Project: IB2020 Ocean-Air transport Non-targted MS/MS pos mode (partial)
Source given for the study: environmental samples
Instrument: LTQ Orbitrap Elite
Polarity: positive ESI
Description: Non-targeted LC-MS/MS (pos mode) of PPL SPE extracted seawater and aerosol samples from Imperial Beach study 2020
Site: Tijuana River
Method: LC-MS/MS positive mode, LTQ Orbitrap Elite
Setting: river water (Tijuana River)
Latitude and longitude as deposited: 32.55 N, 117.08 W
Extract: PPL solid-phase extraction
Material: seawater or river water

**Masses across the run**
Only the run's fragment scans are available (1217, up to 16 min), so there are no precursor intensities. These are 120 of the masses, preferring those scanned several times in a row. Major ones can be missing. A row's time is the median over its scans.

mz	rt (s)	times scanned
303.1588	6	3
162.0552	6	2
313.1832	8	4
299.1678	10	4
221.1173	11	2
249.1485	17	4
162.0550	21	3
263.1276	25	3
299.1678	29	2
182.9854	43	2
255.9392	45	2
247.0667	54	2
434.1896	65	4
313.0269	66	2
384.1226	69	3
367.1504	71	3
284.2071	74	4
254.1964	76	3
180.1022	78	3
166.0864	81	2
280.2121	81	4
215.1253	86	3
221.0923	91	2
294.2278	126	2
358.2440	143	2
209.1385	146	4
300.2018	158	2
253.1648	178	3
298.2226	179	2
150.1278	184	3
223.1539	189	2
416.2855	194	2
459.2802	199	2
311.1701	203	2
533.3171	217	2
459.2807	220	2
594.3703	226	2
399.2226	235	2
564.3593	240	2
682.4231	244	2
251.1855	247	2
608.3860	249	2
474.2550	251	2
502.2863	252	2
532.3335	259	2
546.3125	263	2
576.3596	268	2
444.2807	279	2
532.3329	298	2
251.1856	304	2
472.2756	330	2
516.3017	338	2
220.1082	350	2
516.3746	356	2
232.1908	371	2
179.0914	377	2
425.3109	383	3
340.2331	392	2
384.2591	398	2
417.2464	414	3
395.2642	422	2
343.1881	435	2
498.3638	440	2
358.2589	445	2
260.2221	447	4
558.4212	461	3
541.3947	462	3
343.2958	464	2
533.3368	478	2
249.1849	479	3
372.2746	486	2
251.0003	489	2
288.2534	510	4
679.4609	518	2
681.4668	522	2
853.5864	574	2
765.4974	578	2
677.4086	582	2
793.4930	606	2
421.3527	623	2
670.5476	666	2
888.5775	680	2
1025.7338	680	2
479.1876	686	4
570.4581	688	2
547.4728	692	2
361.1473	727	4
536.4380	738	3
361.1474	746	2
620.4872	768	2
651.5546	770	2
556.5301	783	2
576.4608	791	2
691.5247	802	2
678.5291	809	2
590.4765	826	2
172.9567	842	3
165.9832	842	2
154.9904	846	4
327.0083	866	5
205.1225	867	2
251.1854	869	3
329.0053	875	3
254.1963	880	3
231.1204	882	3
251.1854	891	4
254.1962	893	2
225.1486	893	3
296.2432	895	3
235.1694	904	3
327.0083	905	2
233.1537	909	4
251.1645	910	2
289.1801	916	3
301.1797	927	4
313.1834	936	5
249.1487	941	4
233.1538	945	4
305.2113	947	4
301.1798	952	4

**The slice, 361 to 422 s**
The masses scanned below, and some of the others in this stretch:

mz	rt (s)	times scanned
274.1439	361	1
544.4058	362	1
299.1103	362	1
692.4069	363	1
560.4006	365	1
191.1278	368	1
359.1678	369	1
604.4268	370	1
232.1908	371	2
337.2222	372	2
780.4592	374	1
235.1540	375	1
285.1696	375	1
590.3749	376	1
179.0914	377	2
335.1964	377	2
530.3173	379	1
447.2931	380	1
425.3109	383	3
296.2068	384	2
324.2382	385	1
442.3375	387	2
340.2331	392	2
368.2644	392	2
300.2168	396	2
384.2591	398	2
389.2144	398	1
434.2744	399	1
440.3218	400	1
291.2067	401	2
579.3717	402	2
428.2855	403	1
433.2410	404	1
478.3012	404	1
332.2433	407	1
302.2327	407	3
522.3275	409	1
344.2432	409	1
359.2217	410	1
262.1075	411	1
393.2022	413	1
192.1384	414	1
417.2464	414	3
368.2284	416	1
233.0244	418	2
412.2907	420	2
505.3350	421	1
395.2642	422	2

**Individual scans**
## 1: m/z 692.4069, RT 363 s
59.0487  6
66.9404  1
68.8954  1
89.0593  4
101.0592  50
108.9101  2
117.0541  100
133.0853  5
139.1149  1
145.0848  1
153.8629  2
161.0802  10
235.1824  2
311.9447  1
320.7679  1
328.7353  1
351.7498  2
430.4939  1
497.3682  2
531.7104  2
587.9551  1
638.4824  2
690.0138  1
Ion C30H62NO16+, likely [M+NH4]+ of C30H58O16; structure open. (p = 0.95). Likely class: Carboxylic acids and derivatives.
Assigned peaks:
  59.0487: C3H7O+
  101.0592: C5H9O2+
  117.0541: C5H9O3+
  133.0853: C6H13O3+
  161.0802: C7H13O4+
Candidates for C30H58O16 [M+NH4]+, with the chance of each:
  COC(=O)CCOCCOCCOCCOCCOCCOCCOCCOCCOCCOCCOCCOCCC(=O)OC (16%)
  CCOC(=O)CCOCCOCCOCCOCCOCCOCCOCCOCCOCCOCCOCCOCC(=O)OC (13%)
  CCC(=O)OCCOCCOCCOCCOCCOCCOCCOCCOCCOCCOCCOCCOCC(=O)OC (in silico) (4%)
  something else (67%)

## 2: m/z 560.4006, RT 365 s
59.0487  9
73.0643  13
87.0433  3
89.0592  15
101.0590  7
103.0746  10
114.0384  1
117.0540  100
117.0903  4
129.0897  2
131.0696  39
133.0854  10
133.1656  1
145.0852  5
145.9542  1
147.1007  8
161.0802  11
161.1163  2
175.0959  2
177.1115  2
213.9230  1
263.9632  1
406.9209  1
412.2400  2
Ion C26H58NO11+, likely [M+NH4]+ of C26H54O11; structure open. (p = 0.95).
Assigned peaks:
  59.0487: C3H7O+
  73.0643: C4H9O+
  89.0592: C4H9O2+
  101.0590: C5H9O2+
  103.0746: C5H11O2+
  117.0540: C5H9O3+
  131.0696: C6H11O3+
  133.0854: C6H13O3+
  145.0852: C7H13O3+
  147.1007: C7H15O3+
  161.0802: C7H13O4+

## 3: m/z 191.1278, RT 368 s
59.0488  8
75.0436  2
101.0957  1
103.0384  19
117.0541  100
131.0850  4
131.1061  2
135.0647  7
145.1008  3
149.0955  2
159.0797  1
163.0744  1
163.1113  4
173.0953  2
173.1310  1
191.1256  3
Ion C9H19O4+, likely [M+H]+ of C9H18O4; structure open. (p = 0.95).
Assigned peaks:
  59.0488: C3H7O+
  103.0384: C4H7O3+
  117.0541: C5H9O3+
  135.0647: C5H11O4+
  191.1256: C9H19O4+ precursor

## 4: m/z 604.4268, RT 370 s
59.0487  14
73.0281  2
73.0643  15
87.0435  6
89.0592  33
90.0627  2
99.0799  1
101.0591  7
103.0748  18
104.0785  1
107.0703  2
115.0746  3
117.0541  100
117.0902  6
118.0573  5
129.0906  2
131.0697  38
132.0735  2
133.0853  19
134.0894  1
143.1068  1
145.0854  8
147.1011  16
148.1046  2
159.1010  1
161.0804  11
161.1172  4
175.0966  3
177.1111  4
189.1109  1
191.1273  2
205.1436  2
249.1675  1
Ion C28H62NO12+, likely [M+NH4]+ of C28H58O12; structure open. (p = 0.95). Likely class: Organooxygen compounds.
Assigned peaks:
  59.0487: C3H7O+
  73.0643: C4H9O+
  87.0435: C4H7O2+
  89.0592: C4H9O2+
  101.0591: C5H9O2+
  103.0748: C5H11O2+
  117.0541: C5H9O3+
  117.0902: C6H13O2+
  131.0697: C6H11O3+
  133.0853: C6H13O3+
  145.0854: C7H13O3+
  147.1011: C7H15O3+
  161.0804: C7H13O4+

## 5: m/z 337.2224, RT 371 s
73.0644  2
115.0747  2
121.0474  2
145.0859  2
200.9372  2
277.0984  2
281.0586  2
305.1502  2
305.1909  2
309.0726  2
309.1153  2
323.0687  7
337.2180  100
By mass alone: 115.0747 C6H11O2+, 73.0644 C4H9O+.

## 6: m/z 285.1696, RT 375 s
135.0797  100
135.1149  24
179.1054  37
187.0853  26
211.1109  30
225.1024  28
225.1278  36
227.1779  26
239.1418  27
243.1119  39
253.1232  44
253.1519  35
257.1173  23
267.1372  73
Ion formula probably C15H25O5+. This scan alone may not settle the call.

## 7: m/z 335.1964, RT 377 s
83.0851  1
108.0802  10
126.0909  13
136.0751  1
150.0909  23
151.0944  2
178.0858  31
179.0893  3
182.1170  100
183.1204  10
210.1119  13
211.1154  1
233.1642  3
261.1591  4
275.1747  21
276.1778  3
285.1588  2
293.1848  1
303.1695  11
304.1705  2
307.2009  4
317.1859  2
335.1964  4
Ion C18H27N2O4+, likely [M+H]+ of C18H26N2O4; structure open. (p = 0.85).
Assigned peaks:
  108.0802: C7H10N+
  126.0909: C7H12NO+
  150.0909: C9H12NO+
  178.0858: C10H12NO2+
  182.1170: C10H16NO2+
  210.1119: C11H16NO3+
  261.1591: C15H21N2O2+
  275.1747: C16H23N2O2+
  303.1695: C17H23N2O3+
  335.1964: C18H27N2O4+ precursor

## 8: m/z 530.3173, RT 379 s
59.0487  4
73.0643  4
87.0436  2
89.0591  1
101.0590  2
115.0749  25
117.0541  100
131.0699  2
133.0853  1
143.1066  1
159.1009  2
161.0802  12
Ion C23H48NO12+, likely [M+NH4]+ of C23H44O12; structure open. (p = 0.95).
Assigned peaks:
  115.0749: C6H11O2+
  117.0541: C5H9O3+
  161.0802: C7H13O4+
Candidates, with the chance of each:
  C=COCCOCCOCCOCCOCCOCCOCCOCCOCCOCC(=O)OC as [M+NH4]+ (39%)
  COC(=O)COCCOCCOCCOCCOCCOCCOCCOCCOCCOCCN as [M+H]+ (3%)
  COC(=O)COCCOCCOCCOCCOCCOCCOCCOCC(=O)OC(C)(C)C as [M+NH4]+ (3%)
  something else (55%)

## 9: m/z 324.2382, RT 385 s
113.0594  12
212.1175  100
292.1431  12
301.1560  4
Composition C15H34NO6+; not identified further. This scan alone may not settle the call.

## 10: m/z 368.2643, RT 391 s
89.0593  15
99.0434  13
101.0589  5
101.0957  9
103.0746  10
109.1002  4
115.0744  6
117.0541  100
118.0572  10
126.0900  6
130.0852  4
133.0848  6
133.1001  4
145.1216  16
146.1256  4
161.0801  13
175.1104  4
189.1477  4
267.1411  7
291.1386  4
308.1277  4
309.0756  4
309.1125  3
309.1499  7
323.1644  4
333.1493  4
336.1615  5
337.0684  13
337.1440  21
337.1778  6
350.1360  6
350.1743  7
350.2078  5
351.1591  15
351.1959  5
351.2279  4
Ion C17H38NO7+, likely [M+NH4]+ of C17H34O7; structure open. (p = 0.96).
Assigned peaks:
  89.0593: C4H9O2+
  99.0434: C5H7O2+
  101.0589: C5H9O2+
  101.0957: C6H13O+
  103.0746: C5H11O2+
  109.1002: C8H13+
  115.0744: C6H11O2+
  117.0541: C5H9O3+
  133.0848: C6H13O3+
  145.1216: C8H17O2+
  161.0801: C7H13O4+
Candidates for C17H34O7 [M+NH4]+, with the chance of each:
  CCCCOCCOCCOCCOCCOCCC(=O)OCC (32%)
  CCCCCCOCCOCCOCCOCCOCC(=O)OC (20%)
  something else (48%)

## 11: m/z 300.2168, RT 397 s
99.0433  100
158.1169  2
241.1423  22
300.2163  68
Composition C16H30NO4+; not identified further. (p = 1.00). Likely class: Fatty Acyls.
Assigned peaks:
  99.0433: C5H7O2+
  241.1423: C13H21O4+
  300.2163: C16H30NO4+ precursor
Candidates for C16H30NO4 [M]+, with the chance of each:
  [4-carboxy-3-[(E)-oct-2-enoyl]oxybutyl]-trimethylazanium, CCCCCC=CC(=O)OC(CC[N+](C)(C)C)CC(=O)O (24%)
  something else (76%)

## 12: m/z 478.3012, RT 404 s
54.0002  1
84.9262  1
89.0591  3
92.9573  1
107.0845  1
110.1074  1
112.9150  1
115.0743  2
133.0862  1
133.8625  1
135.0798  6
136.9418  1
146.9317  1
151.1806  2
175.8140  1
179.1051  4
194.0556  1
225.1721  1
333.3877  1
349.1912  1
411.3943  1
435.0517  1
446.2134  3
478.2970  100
Composition C23H44NO9+; not identified further. This scan alone may not settle the call.

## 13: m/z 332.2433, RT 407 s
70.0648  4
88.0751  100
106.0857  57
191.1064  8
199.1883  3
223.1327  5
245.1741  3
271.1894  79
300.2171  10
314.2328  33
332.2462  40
Ion C17H34NO5+, likely [M+H]+ of C17H33NO5; structure open. (p = 0.99).
Assigned peaks:
  88.0751: C4H10NO+
  106.0857: C4H12NO2+
  271.1894: C15H27O4+
Candidates for C17H33NO5 [M+H]+, with the chance of each:
  O=C(O)CCCCCCCCCCCC(=O)OCCNCCO (in silico) (21%)
  something else (79%)

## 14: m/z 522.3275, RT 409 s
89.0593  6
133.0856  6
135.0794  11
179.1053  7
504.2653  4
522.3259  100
Composition C25H48NO10+; not identified further. (p = 0.93). Likely class: Phenol ethers.
Assigned peaks:
  89.0593: C4H9O2+
  133.0856: C6H13O3+
  135.0794: C9H11O+
  179.1053: C11H15O2+
  522.3259: C25H48NO10+ precursor

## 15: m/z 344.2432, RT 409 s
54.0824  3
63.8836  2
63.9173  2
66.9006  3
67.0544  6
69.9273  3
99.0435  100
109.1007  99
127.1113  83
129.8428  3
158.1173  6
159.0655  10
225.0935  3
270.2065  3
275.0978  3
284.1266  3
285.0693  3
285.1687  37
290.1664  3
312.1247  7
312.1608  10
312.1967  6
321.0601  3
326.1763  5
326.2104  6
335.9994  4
Composition C18H34NO5+; not identified further. (p = 0.98).
Assigned peaks:
  67.0544: C5H7+
  99.0435: C5H7O2+
  109.1007: C8H13+
  127.1113: C8H15O+
  158.1173: C8H16NO2+
  159.0655: C7H11O4+
  285.1687: C15H25O5+

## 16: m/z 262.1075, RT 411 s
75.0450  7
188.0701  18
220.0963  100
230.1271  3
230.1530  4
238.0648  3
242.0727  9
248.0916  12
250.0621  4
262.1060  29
Composition C14H16NO4+; not identified further. (p = 0.99).
Assigned peaks:
  188.0701: C11H10NO2+
  220.0963: C12H14NO3+
  248.0916: C13H14NO4+
  262.1060: C14H16NO4+ precursor

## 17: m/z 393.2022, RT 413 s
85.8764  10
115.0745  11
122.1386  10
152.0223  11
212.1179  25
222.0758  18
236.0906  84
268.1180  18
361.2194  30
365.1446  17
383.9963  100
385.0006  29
Composition C20H29N2O6+; not identified further. This scan alone may not settle the call.

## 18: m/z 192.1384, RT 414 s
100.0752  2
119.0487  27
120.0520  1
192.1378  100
Composition C12H18NO+; not identified further. (p = 1.00). Likely class: Benzene and substituted derivatives.
Assigned peaks:
  100.0752: C5H10NO+
  119.0487: C8H7O+
  192.1378: C12H18NO+ precursor

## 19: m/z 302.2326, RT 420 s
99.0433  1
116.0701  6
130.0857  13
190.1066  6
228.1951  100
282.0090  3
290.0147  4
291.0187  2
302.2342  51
Composition C16H32NO4+; not identified further. (p = 1.00).
Assigned peaks:
  116.0701: C5H10NO2+
  130.0857: C6H12NO2+
  190.1066: C8H16NO4+
  228.1951: C13H26NO2+
  302.2342: C16H32NO4+ precursor

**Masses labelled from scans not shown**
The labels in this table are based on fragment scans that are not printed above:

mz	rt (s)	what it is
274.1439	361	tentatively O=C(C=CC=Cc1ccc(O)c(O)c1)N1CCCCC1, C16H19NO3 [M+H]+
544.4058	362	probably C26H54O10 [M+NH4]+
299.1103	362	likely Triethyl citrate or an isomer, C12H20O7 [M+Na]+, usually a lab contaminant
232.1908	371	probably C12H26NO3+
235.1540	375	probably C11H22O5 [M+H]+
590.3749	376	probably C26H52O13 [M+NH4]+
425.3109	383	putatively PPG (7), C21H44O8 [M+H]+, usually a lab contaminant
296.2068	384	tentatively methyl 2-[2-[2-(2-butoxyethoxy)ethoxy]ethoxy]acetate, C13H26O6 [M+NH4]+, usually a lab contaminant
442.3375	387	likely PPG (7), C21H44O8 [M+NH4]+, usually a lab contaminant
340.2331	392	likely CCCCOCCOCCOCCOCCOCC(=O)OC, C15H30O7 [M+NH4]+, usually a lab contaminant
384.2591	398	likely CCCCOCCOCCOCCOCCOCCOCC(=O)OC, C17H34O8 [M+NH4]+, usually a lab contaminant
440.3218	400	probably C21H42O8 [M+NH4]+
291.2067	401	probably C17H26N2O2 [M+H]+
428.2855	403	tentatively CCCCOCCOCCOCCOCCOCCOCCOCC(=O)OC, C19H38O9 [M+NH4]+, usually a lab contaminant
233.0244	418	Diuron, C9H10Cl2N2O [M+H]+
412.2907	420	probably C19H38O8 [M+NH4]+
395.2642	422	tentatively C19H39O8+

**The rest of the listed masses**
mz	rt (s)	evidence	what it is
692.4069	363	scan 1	probably C30H58O16 [M+NH4]+
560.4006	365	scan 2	probably C26H54O11 [M+NH4]+
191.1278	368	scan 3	probably C9H18O4 [M+H]+
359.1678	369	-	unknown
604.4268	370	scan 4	probably C28H58O12 [M+NH4]+
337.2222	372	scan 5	unknown
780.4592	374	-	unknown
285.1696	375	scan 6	tentatively C15H25O5+
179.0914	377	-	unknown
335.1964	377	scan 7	probably C18H26N2O4 [M+H]+
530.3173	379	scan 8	probably C23H44O12 [M+NH4]+
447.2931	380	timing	probably [M+Na]+ of the molecule that gives 425.3109 (putatively PPG (7)), usually a lab contaminant
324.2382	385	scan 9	probably C15H34NO6+
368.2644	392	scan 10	probably C17H34O7 [M+NH4]+
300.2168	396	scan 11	C16H30NO4+
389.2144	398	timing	probably [M+Na]+ of the molecule that gives 384.2591 (likely CCCCOCCOCCOCCOCCOCCOCC(=O)OC), usually a lab contaminant
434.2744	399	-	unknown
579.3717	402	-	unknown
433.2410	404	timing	probably [M+Na]+ of the molecule that gives 428.2855 (tentatively CCCCOCCOCCOCCOCCOCCOCCOCC(=O)OC), usually a lab contaminant
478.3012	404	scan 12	probably C23H44NO9+
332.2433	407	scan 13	probably C17H33NO5 [M+H]+
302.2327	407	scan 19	C16H32NO4+
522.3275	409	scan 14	C25H48NO10+
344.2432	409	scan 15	C18H34NO5+
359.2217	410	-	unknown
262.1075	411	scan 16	C14H16NO4+
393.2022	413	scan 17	probably C20H29N2O6+
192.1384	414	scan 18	C12H18NO+
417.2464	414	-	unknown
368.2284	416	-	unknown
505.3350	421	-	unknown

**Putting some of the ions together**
- At 383 s, 2 masses probably come from one molecule, putatively PPG (7) (C21H44O8), usually a lab contaminant: 425.3109 [M+H]+ and 447.2931 [M+Na]+.
- At 398 s, 2 masses probably come from one molecule, likely CCCCOCCOCCOCCOCCOCCOCC(=O)OC (C17H34O8), usually a lab contaminant: 384.2591 [M+NH4]+ and 389.2144 [M+Na]+.
- At 403 s, 2 masses probably come from one molecule, tentatively CCCCOCCOCCOCCOCCOCCOCCOCC(=O)OC (C19H38O9), usually a lab contaminant: 428.2855 [M+NH4]+ and 433.2410 [M+Na]+.